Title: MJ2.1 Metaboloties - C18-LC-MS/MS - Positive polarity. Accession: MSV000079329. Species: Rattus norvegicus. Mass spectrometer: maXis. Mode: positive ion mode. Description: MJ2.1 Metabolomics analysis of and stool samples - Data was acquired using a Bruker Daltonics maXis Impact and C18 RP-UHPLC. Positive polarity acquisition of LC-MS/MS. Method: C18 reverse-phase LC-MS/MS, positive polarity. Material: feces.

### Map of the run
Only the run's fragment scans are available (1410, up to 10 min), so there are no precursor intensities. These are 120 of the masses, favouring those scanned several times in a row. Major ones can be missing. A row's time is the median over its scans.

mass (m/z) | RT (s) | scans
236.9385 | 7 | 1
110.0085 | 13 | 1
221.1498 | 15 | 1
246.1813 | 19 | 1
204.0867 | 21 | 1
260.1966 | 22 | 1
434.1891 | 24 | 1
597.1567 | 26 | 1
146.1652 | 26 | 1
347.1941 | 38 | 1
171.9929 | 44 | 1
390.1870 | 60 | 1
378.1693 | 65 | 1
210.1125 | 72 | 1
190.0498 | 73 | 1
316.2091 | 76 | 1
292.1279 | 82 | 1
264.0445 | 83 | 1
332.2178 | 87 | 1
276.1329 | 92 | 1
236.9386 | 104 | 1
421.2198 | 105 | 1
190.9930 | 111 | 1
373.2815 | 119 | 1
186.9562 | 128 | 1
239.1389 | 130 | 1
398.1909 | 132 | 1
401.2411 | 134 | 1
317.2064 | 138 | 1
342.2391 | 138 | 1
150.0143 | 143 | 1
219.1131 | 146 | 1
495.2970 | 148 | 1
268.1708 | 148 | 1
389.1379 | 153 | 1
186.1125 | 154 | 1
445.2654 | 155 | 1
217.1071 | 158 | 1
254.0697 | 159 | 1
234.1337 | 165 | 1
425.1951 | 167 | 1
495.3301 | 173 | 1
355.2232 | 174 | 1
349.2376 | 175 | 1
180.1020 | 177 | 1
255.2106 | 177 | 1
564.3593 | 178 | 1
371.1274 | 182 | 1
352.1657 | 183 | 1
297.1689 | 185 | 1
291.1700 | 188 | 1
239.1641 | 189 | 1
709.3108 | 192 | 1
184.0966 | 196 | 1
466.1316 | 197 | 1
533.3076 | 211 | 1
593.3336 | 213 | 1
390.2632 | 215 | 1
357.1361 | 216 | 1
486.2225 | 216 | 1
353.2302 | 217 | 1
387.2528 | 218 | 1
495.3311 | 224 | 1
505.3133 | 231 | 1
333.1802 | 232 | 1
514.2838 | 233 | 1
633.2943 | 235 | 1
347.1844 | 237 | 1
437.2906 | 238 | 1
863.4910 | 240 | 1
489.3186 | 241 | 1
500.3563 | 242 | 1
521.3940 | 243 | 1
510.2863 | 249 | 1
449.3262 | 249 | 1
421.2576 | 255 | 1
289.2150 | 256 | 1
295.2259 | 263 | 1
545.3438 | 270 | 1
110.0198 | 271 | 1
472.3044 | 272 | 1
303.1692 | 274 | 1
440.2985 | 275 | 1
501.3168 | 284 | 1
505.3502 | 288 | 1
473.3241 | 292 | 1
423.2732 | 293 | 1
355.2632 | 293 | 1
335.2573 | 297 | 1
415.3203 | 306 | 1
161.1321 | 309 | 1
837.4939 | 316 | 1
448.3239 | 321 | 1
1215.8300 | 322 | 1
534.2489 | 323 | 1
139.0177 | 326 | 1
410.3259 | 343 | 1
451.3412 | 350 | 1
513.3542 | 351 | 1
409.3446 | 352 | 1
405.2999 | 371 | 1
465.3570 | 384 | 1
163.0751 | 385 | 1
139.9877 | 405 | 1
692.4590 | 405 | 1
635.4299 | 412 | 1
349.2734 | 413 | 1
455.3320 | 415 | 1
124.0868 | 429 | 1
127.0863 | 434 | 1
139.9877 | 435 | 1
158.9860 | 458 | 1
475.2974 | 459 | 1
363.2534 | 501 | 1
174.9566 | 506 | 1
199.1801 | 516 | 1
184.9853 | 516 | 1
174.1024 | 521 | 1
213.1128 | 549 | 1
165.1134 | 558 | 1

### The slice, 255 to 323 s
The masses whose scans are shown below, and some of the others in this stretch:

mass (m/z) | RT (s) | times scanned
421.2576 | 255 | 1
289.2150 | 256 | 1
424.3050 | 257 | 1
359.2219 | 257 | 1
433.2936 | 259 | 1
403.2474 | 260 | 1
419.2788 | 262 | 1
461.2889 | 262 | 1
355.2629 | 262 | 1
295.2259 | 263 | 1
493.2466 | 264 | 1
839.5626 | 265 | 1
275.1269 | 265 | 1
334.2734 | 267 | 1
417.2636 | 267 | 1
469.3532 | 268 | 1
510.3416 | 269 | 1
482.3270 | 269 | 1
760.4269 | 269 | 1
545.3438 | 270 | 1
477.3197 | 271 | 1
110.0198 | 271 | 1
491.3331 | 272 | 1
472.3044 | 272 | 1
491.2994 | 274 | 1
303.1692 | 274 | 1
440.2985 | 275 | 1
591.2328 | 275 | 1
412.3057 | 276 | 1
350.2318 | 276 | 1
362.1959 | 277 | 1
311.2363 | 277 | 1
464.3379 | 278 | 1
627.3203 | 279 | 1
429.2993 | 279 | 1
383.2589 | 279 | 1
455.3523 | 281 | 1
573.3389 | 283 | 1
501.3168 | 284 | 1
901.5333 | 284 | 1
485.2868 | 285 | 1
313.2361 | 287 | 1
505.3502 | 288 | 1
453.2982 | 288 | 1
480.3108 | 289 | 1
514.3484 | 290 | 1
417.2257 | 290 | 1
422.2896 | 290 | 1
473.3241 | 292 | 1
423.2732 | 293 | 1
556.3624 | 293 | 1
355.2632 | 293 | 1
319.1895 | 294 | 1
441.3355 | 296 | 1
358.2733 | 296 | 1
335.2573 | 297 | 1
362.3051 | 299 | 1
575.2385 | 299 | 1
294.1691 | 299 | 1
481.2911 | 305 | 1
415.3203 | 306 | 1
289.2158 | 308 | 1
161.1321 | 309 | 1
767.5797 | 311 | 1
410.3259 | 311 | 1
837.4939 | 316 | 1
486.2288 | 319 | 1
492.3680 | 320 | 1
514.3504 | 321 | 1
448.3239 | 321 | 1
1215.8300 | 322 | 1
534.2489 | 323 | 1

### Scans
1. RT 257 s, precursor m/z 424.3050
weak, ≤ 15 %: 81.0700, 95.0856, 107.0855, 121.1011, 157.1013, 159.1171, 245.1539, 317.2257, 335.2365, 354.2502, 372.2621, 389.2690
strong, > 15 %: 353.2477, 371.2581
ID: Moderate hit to 3-Dehydrocholic acid, CC(CCC(=O)O)C1CCC2C3C(O)CC4CC(=O)CCC4(C)C3CC(O)C12C; C24H38O5 as [M+NH4]+. The formula is firmer than the structure.
Peak formulas, by exact mass: 371.2581 = C24H35O3+ (2 H2O + NH3 lost) | 353.2477 = C24H33O2+ | 335.2365 = C24H31O+ | 159.1171 = C12H15+ | 157.1013 = C12H13+ | 121.1011 = C9H13+ | 107.0855 = C8H11+ | 95.0856 = C7H11+ | 81.0700 = C6H9+

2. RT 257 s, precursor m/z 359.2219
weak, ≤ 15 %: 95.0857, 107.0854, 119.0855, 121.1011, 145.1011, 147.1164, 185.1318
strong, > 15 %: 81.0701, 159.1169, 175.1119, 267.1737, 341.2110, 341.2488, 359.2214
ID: Ion formula C22H31O4+; adduct and structure open. (p = 1.00).
Peak formulas, by exact mass: 359.2214 = precursor | 341.2110 = C22H29O3+ (H2O lost) | 267.1737 = C19H23O+ (C3H8O3 lost) | 185.1318 = C14H17+ | 175.1119 = C12H15O+ | 159.1169 = C12H15+ | 147.1164 = C11H15+ | 145.1011 = C11H13+ | 121.1011 = C9H13+ | 119.0855 = C9H11+ | 107.0854 = C8H11+ | 95.0857 = C7H11+ | 81.0701 = C6H9+

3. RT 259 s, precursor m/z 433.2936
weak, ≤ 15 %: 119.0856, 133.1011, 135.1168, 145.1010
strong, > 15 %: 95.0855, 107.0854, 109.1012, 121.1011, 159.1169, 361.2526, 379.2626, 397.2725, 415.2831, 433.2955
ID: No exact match. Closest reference: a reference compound, CC(CCC(=O)O)C1CCC2C3C(=O)CC4CC(=O)CCC4(C)C3CCC12C ([M+H]+ 389.2686), shifted by +44.0262 (+C2H4O). 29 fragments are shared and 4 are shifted. That gives C26H40O5 ([M+H]+). The formula is firmer than the structure.
Peak formulas, by exact mass: 433.2955 = precursor | 415.2831 = C26H39O4+ (H2O lost) | 397.2725 = C26H37O3+ (2 H2O lost) | 379.2626 = C26H35O2+ (3 H2O lost) | 361.2526 = C26H33O+ | 159.1169 = C12H15+ | 145.1010 = C11H13+ | 135.1168 = C10H15+ | 133.1011 = C10H13+ | 121.1011 = C9H13+ | 119.0856 = C9H11+ | 109.1012 = C8H13+ | 107.0854 = C8H11+ | 95.0855 = C7H11+

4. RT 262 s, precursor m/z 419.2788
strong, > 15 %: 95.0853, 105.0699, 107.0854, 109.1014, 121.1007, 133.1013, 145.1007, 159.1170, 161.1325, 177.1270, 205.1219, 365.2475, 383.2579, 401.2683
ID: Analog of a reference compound (CC(CCC(=O)O)C1CCC2C3C(=O)C(O)C4CC(O)CCC4(C)C3CCC12C); mass difference +12.0000, +C. (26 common, 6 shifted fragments) Formula C25H38O5, [M+H]+. The link is tentative.
Peak formulas, by exact mass: 401.2683 = C25H37O4+ (H2O lost) | 383.2579 = C25H35O3+ (2 H2O lost) | 365.2475 = C25H33O2+ (3 H2O lost) | 205.1219 = C13H17O2+ | 177.1270 = C12H17O+ | 161.1325 = C12H17+ | 159.1170 = C12H15+ | 145.1007 = C11H13+ | 133.1013 = C10H13+ | 121.1007 = C9H13+ | 109.1014 = C8H13+ | 107.0854 = C8H11+ | 105.0699 = C8H9+ | 95.0853 = C7H11+

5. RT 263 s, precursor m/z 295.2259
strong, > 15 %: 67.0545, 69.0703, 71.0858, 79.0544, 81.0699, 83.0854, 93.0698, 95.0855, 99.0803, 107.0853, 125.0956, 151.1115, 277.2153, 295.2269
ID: Ion formula C18H31O3+; adduct and structure open. (p = 1.00).
Peak formulas, by exact mass: 295.2269 = precursor | 277.2153 = C18H29O2+ (H2O lost) | 151.1115 = C10H15O+ | 125.0956 = C8H13O+ | 107.0853 = C8H11+ | 99.0803 = C6H11O+ | 95.0855 = C7H11+ | 93.0698 = C7H9+ | 83.0854 = C6H11+ | 81.0699 = C6H9+ | 79.0544 = C6H7+ | 71.0858 = C5H11+ | 69.0703 = C5H9+ | 67.0545 = C5H7+

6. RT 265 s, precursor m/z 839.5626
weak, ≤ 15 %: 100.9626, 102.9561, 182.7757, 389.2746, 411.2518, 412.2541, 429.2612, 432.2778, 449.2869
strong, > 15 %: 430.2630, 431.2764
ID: Ion formula C48H80NaO10+; adduct and structure open. (p = 1.00).
Peak formulas, by exact mass: 431.2764 = C24H40NaO5+

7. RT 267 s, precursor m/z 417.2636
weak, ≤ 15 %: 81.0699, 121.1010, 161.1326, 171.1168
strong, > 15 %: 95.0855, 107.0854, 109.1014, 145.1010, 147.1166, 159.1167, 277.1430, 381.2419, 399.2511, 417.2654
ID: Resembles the [M+H-H2O]+ spectrum of Gitoxigenin (CC12CCC(O)CC1CCC1C2CCC2(C)C(C3=CC(=O)OC3)C(O)CC12O, m/z 373.2373); the precursor differs by +C2H4O. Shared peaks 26, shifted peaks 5. That gives C25H37O5+. Treat the relationship as a lead only.
Peak formulas, by exact mass: 417.2654 = precursor | 399.2511 = C25H35O4+ (H2O lost) | 381.2419 = C25H33O3+ (2 H2O lost) | 171.1168 = C13H15+ | 161.1326 = C12H17+ | 159.1167 = C12H15+ | 147.1166 = C11H15+ | 145.1010 = C11H13+ | 121.1010 = C9H13+ | 109.1014 = C8H13+ | 107.0854 = C8H11+ | 95.0855 = C7H11+ | 81.0699 = C6H9+

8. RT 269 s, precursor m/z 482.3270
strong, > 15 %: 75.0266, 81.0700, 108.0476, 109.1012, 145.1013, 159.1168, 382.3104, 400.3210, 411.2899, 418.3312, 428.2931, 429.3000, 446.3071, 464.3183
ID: C27H48NO4S+; most likely C27H47NO4S as [M+H]+. No structure assigned. (p = 0.88).
Peak formulas, by exact mass: 464.3183 = C27H46NO3S+ (H2O lost) | 446.3071 = C27H44NO2S+ (2 H2O lost) | 418.3312 = C26H44NO3+ (CH4OS lost) | 400.3210 = C26H42NO2+ | 382.3104 = C26H40NO+ | 159.1168 = C12H15+ | 145.1013 = C11H13+ | 109.1012 = C8H13+ | 108.0476 = C3H10NOS+ | 81.0700 = C6H9+ | 75.0266 = C3H7S+
Structure candidates for C27H47NO4S [M+H]+, most likely first: CC(CCC(=O)NCCS(C)=O)C1CCC2C3C(O)CC4CC(O)CCC4(C)C3CCC12C: 0.10 | CC(CCC(=O)NCCS(C)=O)C1CCC2C3CCC4CC(O)CCC4(C)C3CC(O)C12C: 0.08 | CSCCNC(=O)CCC(C)C1CCC2C3C(O)CC4CC(O)CCC4(C)C3CC(O)C12C: 0.05 | CSCCNC(=O)CCC(C)C1CCC2C3C(O)C(O)C4CC(O)CCC4(C)C3CCC12C: 0.03 | CC(CCC(=O)NCCS(C)=O)C1CCC2C3CC(O)C4CC(O)CCC4(C)C3CCC12C (in silico): 0.03 | other: 0.71

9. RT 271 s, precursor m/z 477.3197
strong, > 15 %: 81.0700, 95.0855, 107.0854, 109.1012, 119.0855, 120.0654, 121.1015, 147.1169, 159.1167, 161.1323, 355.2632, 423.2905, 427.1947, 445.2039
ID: Tentative composition C28H45O6+. (p = 0.80).
Peak formulas, by exact mass: 423.2905 = C28H39O3+ (3 H2O lost) | 355.2632 = C24H35O2+ | 161.1323 = C12H17+ | 159.1167 = C12H15+ | 147.1169 = C11H15+ | 121.1015 = C9H13+ | 119.0855 = C9H11+ | 109.1012 = C8H13+ | 107.0854 = C8H11+ | 95.0855 = C7H11+ | 81.0700 = C6H9+

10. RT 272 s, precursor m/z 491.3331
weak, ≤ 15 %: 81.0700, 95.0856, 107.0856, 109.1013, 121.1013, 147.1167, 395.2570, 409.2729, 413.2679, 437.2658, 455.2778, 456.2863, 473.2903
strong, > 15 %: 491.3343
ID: C27H48NaO6+; most likely C27H48O6 as [M+Na]+. No structure assigned. This ion alone may not settle the call. (p = 0.75).
Peak formulas, by exact mass: 491.3343 = precursor | 147.1167 = C11H15+ | 121.1013 = C9H13+ | 109.1013 = C8H13+ | 107.0856 = C8H11+ | 95.0856 = C7H11+ | 81.0700 = C6H9+

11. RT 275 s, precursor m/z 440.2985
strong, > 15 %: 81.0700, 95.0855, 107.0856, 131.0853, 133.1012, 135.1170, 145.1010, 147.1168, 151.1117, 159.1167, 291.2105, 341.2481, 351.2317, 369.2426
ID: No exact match. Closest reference: cholic acid, CC(CCC(=O)O)C1CCC2C3C(O)CC4CC(O)CCC4(C)C3CC(O)C12C ([M+NH4]+ 426.3214), shifted by +13.9793 (+O -H2). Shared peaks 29, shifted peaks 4. Likely C24H38O6, observed as [M+NH4]+. The link is tentative.
Peak formulas, by exact mass: 369.2426 = C24H33O3+ | 351.2317 = C24H31O2+ | 159.1167 = C12H15+ | 147.1168 = C11H15+ | 145.1010 = C11H13+ | 135.1170 = C10H15+ | 133.1012 = C10H13+ | 131.0853 = C10H11+ | 107.0856 = C8H11+ | 95.0855 = C7H11+ | 81.0700 = C6H9+

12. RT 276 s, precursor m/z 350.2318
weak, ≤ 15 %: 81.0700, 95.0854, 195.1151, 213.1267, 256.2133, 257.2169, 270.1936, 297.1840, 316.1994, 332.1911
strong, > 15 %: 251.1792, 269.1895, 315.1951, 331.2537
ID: C20H32NO4+; most likely C20H28O4 as [M+NH4]+. No structure assigned. (p = 0.95).
Peak formulas, by exact mass: 315.1951 = C20H27O3+ (H2O + NH3 lost) | 297.1840 = C20H25O2+ (2 H2O + NH3 lost) | 269.1895 = C19H25O+ | 251.1792 = C19H23+ | 95.0854 = C7H11+ | 81.0700 = C6H9+

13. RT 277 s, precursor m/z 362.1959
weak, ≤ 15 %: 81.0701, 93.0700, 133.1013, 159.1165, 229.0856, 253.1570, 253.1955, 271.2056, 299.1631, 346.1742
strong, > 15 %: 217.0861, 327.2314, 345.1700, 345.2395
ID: C20H28NO5+; most likely C20H24O5 as [M+NH4]+. No structure assigned. (p = 0.99).
Peak formulas, by exact mass: 345.1700 = C20H25O5+ (NH3 lost) | 299.1631 = C19H23O3+ (CH5NO2 lost) | 271.2056 = C19H27O+ (CHNO4 lost) | 253.1955 = C19H25+ | 229.0856 = C14H13O3+ | 217.0861 = C13H13O3+ | 159.1165 = C12H15+ | 133.1013 = C10H13+ | 93.0700 = C7H9+ | 81.0701 = C6H9+

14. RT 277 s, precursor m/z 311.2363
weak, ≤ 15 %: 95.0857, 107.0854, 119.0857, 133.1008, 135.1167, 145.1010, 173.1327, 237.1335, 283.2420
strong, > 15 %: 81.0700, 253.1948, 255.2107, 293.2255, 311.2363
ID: Tentative composition C22H31O+. (p = 0.50).
Peak formulas, by exact mass: 311.2363 = precursor | 293.2255 = C22H29+ (H2O lost) | 283.2420 = C21H31+ (CO lost) | 255.2107 = C19H27+ (C3H4O lost) | 253.1948 = C19H25+ (C3H6O lost) | 173.1327 = C13H17+ | 145.1010 = C11H13+ | 135.1167 = C10H15+ | 133.1008 = C10H13+ | 119.0857 = C9H11+ | 107.0854 = C8H11+ | 95.0857 = C7H11+ | 81.0700 = C6H9+

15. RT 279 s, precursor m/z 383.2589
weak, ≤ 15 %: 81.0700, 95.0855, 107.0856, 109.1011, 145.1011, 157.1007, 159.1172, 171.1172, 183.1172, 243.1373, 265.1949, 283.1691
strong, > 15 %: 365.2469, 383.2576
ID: Tentative composition C25H35O3+. (p = 0.74).
Peak formulas, by exact mass: 383.2576 = precursor | 365.2469 = C25H33O2+ (H2O lost) | 283.1691 = C19H23O2+ | 265.1949 = C20H25+ | 243.1373 = C16H19O2+ | 183.1172 = C14H15+ | 171.1172 = C13H15+ | 159.1172 = C12H15+ | 157.1007 = C12H13+ | 145.1011 = C11H13+ | 109.1011 = C8H13+ | 107.0856 = C8H11+ | 95.0855 = C7H11+ | 81.0700 = C6H9+

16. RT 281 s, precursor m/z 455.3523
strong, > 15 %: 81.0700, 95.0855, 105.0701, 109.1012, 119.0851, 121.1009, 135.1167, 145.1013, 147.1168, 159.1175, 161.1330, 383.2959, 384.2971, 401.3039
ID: Ion formula C30H47O3+; adduct and structure open. (p = 0.99).
Peak formulas, by exact mass: 401.3039 = C26H41O3+ (C4H6 lost) | 383.2959 = C26H39O2+ (C4H8O lost) | 161.1330 = C12H17+ | 159.1175 = C12H15+ | 147.1168 = C11H15+ | 145.1013 = C11H13+ | 135.1167 = C10H15+ | 121.1009 = C9H13+ | 119.0851 = C9H11+ | 109.1012 = C8H13+ | 105.0701 = C8H9+ | 95.0855 = C7H11+ | 81.0700 = C6H9+

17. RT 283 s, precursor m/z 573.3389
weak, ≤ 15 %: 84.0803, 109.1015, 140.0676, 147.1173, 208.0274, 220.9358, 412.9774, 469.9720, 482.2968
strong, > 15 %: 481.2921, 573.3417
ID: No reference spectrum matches. No formula scored well. Low-mass fragments fit 147.1173 C11H15+, 109.1015 C8H13+, 84.0803 C5H10N+.

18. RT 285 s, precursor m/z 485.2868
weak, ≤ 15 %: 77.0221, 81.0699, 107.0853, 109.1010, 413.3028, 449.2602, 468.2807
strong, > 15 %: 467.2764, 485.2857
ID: C27H42NaO6+; most likely C27H42O6 as [M+Na]+. No structure assigned. (p = 0.94).
Peak formulas, by exact mass: 485.2857 = precursor | 467.2764 = C27H40NaO5+ (H2O lost)
Structure candidates for C27H42O6 [M+Na]+, most likely first: 2-dehydroecdysone, CC(C(O)CCC(C)(C)O)C1CCC2(O)C3=CC(=O)C4CC(O)C(=O)CC4(C)C3CCC12C: 0.09 | shidasterone, CC1(C)CCC(C(C)(O)C2CCC3(O)C4=CC(=O)C5CC(O)C(O)CC5(C)C4CCC23C)O1: 0.07 | other: 0.84

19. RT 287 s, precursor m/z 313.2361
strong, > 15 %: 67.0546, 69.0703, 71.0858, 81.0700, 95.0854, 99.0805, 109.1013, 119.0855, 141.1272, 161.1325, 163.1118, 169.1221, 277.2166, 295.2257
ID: Level 3: related to FA 18:2;O, with +O (+15.9949 Da). (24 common, 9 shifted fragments) Ion C18H33O4+, neutral C18H32O4. The scaffold is a hypothesis.
Peak formulas, by exact mass: 295.2257 = C18H31O3+ (H2O lost) | 277.2166 = C18H29O2+ (2 H2O lost) | 169.1221 = C10H17O2+ | 163.1118 = C11H15O+ | 161.1325 = C12H17+ | 119.0855 = C9H11+ | 109.1013 = C8H13+ | 99.0805 = C6H11O+ | 95.0854 = C7H11+ | 81.0700 = C6H9+ | 71.0858 = C5H11+ | 69.0703 = C5H9+ | 67.0546 = C5H7+

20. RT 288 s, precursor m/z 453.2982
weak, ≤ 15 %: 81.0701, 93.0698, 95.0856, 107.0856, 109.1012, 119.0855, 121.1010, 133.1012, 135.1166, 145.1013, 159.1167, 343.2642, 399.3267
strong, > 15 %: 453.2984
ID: Tentative composition C29H41O4+. (p = 0.54).
Peak formulas, by exact mass: 453.2984 = precursor | 343.2642 = C23H35O2+ | 159.1167 = C12H15+ | 145.1013 = C11H13+ | 135.1166 = C10H15+ | 133.1012 = C10H13+ | 121.1010 = C9H13+ | 119.0855 = C9H11+ | 109.1012 = C8H13+ | 107.0856 = C8H11+ | 95.0856 = C7H11+ | 93.0698 = C7H9+ | 81.0701 = C6H9+

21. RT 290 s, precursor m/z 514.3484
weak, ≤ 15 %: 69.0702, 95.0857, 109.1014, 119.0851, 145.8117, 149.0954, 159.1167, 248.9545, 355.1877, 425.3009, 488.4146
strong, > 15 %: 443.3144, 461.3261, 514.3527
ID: Tentative composition C29H49NNaO5+. This ion alone may not settle the call. (p = 0.76).
Peak formulas, by exact mass: 514.3527 = precursor | 425.3009 = C26H42NaO3+ (C3H7NO2 lost) | 355.1877 = C20H28NaO4+ | 159.1167 = C12H15+ | 149.0954 = C10H13O+ | 119.0851 = C9H11+ | 109.1014 = C8H13+ | 95.0857 = C7H11+ | 69.0702 = C5H9+

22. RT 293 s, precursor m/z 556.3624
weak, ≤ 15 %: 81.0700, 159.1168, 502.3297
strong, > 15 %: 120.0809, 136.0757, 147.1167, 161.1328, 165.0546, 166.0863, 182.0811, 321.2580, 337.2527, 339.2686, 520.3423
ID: C33H50NO6+; most likely C33H49NO6 as [M+H]+. No structure assigned. (p = 0.93).
Peak formulas, by exact mass: 520.3423 = C33H46NO4+ (2 H2O lost) | 502.3297 = C33H44NO3+ (3 H2O lost) | 339.2686 = C24H35O+ | 337.2527 = C24H33O+ | 321.2580 = C24H33+ | 182.0811 = C9H12NO3+ | 166.0863 = C9H12NO2+ | 165.0546 = C9H9O3+ | 161.1328 = C12H17+ | 159.1168 = C12H15+ | 147.1167 = C11H15+ | 136.0757 = C8H10NO+ | 120.0809 = C8H10N+ | 81.0700 = C6H9+
Structure candidates for C33H49NO6 [M+H]+, most likely first: Tyr-HDCA, CC(CCC(=O)NC(Cc1ccc(O)cc1)C(=O)O)C1CCC2C3CC(O)C4CC(O)CCC4(C)C3CCC12C (in silico): 0.18 | Tyr-DCA, CC(CCC(=O)NC(Cc1ccc(O)cc1)C(=O)O)C1CCC2C3CCC4CC(O)CCC4(C)C3CC(O)C12C: 0.03 | other: 0.79

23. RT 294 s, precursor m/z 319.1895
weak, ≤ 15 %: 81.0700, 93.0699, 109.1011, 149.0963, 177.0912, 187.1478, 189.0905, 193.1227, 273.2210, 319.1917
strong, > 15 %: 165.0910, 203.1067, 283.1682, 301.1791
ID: Ion formula C19H27O4+; adduct and structure open. (p = 1.00).
Peak formulas, by exact mass: 319.1917 = precursor | 301.1791 = C19H25O3+ (H2O lost) | 283.1682 = C19H23O2+ (2 H2O lost) | 203.1067 = C13H15O2+ | 193.1227 = C12H17O2+ | 189.0905 = C12H13O2+ | 187.1478 = C14H19+ | 177.0912 = C11H13O2+ | 165.0910 = C10H13O2+ | 149.0963 = C10H13O+ | 109.1011 = C8H13+ | 93.0699 = C7H9+ | 81.0700 = C6H9+

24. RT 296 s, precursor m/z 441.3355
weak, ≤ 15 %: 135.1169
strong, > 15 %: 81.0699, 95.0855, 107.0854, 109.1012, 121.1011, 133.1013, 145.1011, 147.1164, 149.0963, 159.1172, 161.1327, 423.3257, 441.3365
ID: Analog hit: Trametenolic acid | CC(C)=CCCC(C(=O)O)C1CCC2(C)C3=C(CCC12C)C1(C)CCC(O)C(C)(C)C1CC3 | [M+H-H2O]+ | delta +1.9793 | +O -CH2. 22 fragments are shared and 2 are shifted. Ion formula C29H45O3+. The formula is firmer than the structure.
Peak formulas, by exact mass: 441.3365 = precursor | 161.1327 = C12H17+ | 159.1172 = C12H15+ | 149.0963 = C10H13O+ | 147.1164 = C11H15+ | 145.1011 = C11H13+ | 135.1169 = C10H15+ | 133.1013 = C10H13+ | 121.1011 = C9H13+ | 109.1012 = C8H13+ | 107.0854 = C8H11+ | 95.0855 = C7H11+ | 81.0699 = C6H9+

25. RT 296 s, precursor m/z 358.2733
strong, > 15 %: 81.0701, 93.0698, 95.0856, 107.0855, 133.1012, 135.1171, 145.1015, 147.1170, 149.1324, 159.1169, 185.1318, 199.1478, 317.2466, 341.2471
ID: Tentative composition C23H36NO2+. (p = 0.86).
Peak formulas, by exact mass: 341.2471 = C23H33O2+ (NH3 lost) | 317.2466 = C21H33O2+ (C2H3N lost) | 199.1478 = C15H19+ | 185.1318 = C14H17+ | 159.1169 = C12H15+ | 149.1324 = C11H17+ | 147.1170 = C11H15+ | 145.1015 = C11H13+ | 135.1171 = C10H15+ | 133.1012 = C10H13+ | 107.0855 = C8H11+ | 95.0856 = C7H11+ | 93.0698 = C7H9+ | 81.0701 = C6H9+

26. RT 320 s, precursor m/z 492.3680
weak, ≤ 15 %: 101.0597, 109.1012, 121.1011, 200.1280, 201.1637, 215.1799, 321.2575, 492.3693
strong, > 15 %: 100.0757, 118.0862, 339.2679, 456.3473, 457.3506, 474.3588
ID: Likely Val-DCA, CC(C)C(NC(=O)CCC(C)C1CCC2C3CCC4CC(O)CCC4(C)C3CC(O)C12C)C(=O)O or a close isomer (C29H49NO5, [M+H]+). (p = 0.72). Likely class: Steroids and steroid derivatives.
Peak formulas, by exact mass: 492.3693 = precursor | 474.3588 = C29H48NO4+ (H2O lost) | 456.3473 = C29H46NO3+ (2 H2O lost) | 215.1799 = C16H23+ | 201.1637 = C15H21+ | 200.1280 = C10H18NO3+ | 121.1011 = C9H13+ | 118.0862 = C5H12NO2+ | 109.1012 = C8H13+ | 101.0597 = C5H9O2+ | 100.0757 = C5H10NO+

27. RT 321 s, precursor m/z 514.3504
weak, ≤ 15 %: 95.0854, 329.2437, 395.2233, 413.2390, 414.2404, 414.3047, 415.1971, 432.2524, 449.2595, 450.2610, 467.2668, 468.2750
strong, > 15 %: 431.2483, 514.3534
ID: Appears at about the same time as scan 26, and the two masses fit one molecule, C29H49NO5, as [M+H]+ there and [M+Na]+ here. Going by this scan only: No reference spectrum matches. No formula scored well. Low-mass fragments fit 95.0854 C7H11+.

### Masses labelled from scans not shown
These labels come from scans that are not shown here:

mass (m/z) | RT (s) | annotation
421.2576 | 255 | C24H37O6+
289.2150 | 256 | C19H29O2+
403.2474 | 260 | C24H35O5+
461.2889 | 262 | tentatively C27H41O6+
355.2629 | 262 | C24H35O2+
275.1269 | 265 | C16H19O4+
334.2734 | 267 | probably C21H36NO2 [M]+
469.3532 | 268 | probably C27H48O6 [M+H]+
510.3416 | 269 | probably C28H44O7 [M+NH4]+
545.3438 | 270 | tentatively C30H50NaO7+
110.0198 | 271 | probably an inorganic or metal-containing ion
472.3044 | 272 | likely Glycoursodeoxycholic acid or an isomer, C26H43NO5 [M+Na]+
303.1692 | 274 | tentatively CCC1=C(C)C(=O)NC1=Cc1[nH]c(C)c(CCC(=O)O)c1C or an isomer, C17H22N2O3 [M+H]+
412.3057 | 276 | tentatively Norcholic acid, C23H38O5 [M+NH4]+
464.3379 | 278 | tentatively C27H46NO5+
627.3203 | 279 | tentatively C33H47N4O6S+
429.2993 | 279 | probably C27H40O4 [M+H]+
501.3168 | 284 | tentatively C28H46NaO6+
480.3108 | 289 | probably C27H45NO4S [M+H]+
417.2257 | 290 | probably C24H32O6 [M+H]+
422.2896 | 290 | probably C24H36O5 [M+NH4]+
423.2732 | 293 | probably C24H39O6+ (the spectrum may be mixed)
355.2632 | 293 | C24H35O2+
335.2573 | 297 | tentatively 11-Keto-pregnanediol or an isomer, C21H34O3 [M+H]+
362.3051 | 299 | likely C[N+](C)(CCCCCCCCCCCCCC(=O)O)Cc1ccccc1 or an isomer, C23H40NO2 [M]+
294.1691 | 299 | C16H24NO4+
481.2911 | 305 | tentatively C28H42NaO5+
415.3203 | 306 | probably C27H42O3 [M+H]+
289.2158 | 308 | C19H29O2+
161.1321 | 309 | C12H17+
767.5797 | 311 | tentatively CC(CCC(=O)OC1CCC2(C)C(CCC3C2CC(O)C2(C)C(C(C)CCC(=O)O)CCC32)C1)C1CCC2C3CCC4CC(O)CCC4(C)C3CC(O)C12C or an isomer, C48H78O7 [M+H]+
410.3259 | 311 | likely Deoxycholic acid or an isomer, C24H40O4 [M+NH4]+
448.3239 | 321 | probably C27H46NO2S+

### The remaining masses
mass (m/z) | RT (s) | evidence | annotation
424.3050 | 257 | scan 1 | tentatively 3-Dehydrocholic acid or an isomer, C24H38O5 [M+NH4]+
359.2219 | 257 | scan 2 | C22H31O4+
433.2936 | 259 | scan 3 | probably C26H40O5 [M+H]+
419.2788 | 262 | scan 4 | probably C25H38O5 [M+H]+
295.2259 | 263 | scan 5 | C18H31O3+
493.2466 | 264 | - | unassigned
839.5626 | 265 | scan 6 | C48H80NaO10+
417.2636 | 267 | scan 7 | C25H37O5+
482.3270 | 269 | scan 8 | probably C27H47NO4S [M+H]+
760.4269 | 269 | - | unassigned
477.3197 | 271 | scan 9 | tentatively C28H45O6+
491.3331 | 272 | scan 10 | probably C27H48O6 [M+Na]+
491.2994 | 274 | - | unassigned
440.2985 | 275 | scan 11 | probably C24H38O6 [M+NH4]+
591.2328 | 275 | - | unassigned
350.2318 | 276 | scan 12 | probably C20H28O4 [M+NH4]+
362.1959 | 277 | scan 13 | probably C20H24O5 [M+NH4]+
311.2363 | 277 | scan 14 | tentatively C22H31O+
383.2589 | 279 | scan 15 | tentatively C25H35O3+
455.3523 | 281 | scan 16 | C30H47O3+
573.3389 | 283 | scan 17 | unassigned
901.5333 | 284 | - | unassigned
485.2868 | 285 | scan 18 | probably C27H42O6 [M+Na]+
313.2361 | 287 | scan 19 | C18H33O4+
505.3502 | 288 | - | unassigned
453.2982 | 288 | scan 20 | tentatively C29H41O4+
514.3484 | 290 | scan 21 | tentatively C29H49NNaO5+
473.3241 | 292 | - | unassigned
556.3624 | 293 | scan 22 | probably C33H49NO6 [M+H]+
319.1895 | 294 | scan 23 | C19H27O4+
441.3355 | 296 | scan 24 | C29H45O3+
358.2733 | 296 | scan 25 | tentatively C23H36NO2+
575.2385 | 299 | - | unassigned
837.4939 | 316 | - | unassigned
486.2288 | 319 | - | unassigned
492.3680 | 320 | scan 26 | likely Val-DCA or an isomer, C29H49NO5 [M+H]+
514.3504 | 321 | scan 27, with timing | probably [M+Na]+ of the molecule that gives 492.3680 (likely Val-DCA or an isomer)
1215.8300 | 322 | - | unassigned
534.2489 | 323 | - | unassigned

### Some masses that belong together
- At 320 s, 2 masses probably come from one molecule, likely Val-DCA or an isomer (C29H49NO5): 492.3680 [M+H]+ and 514.3504 [M+Na]+.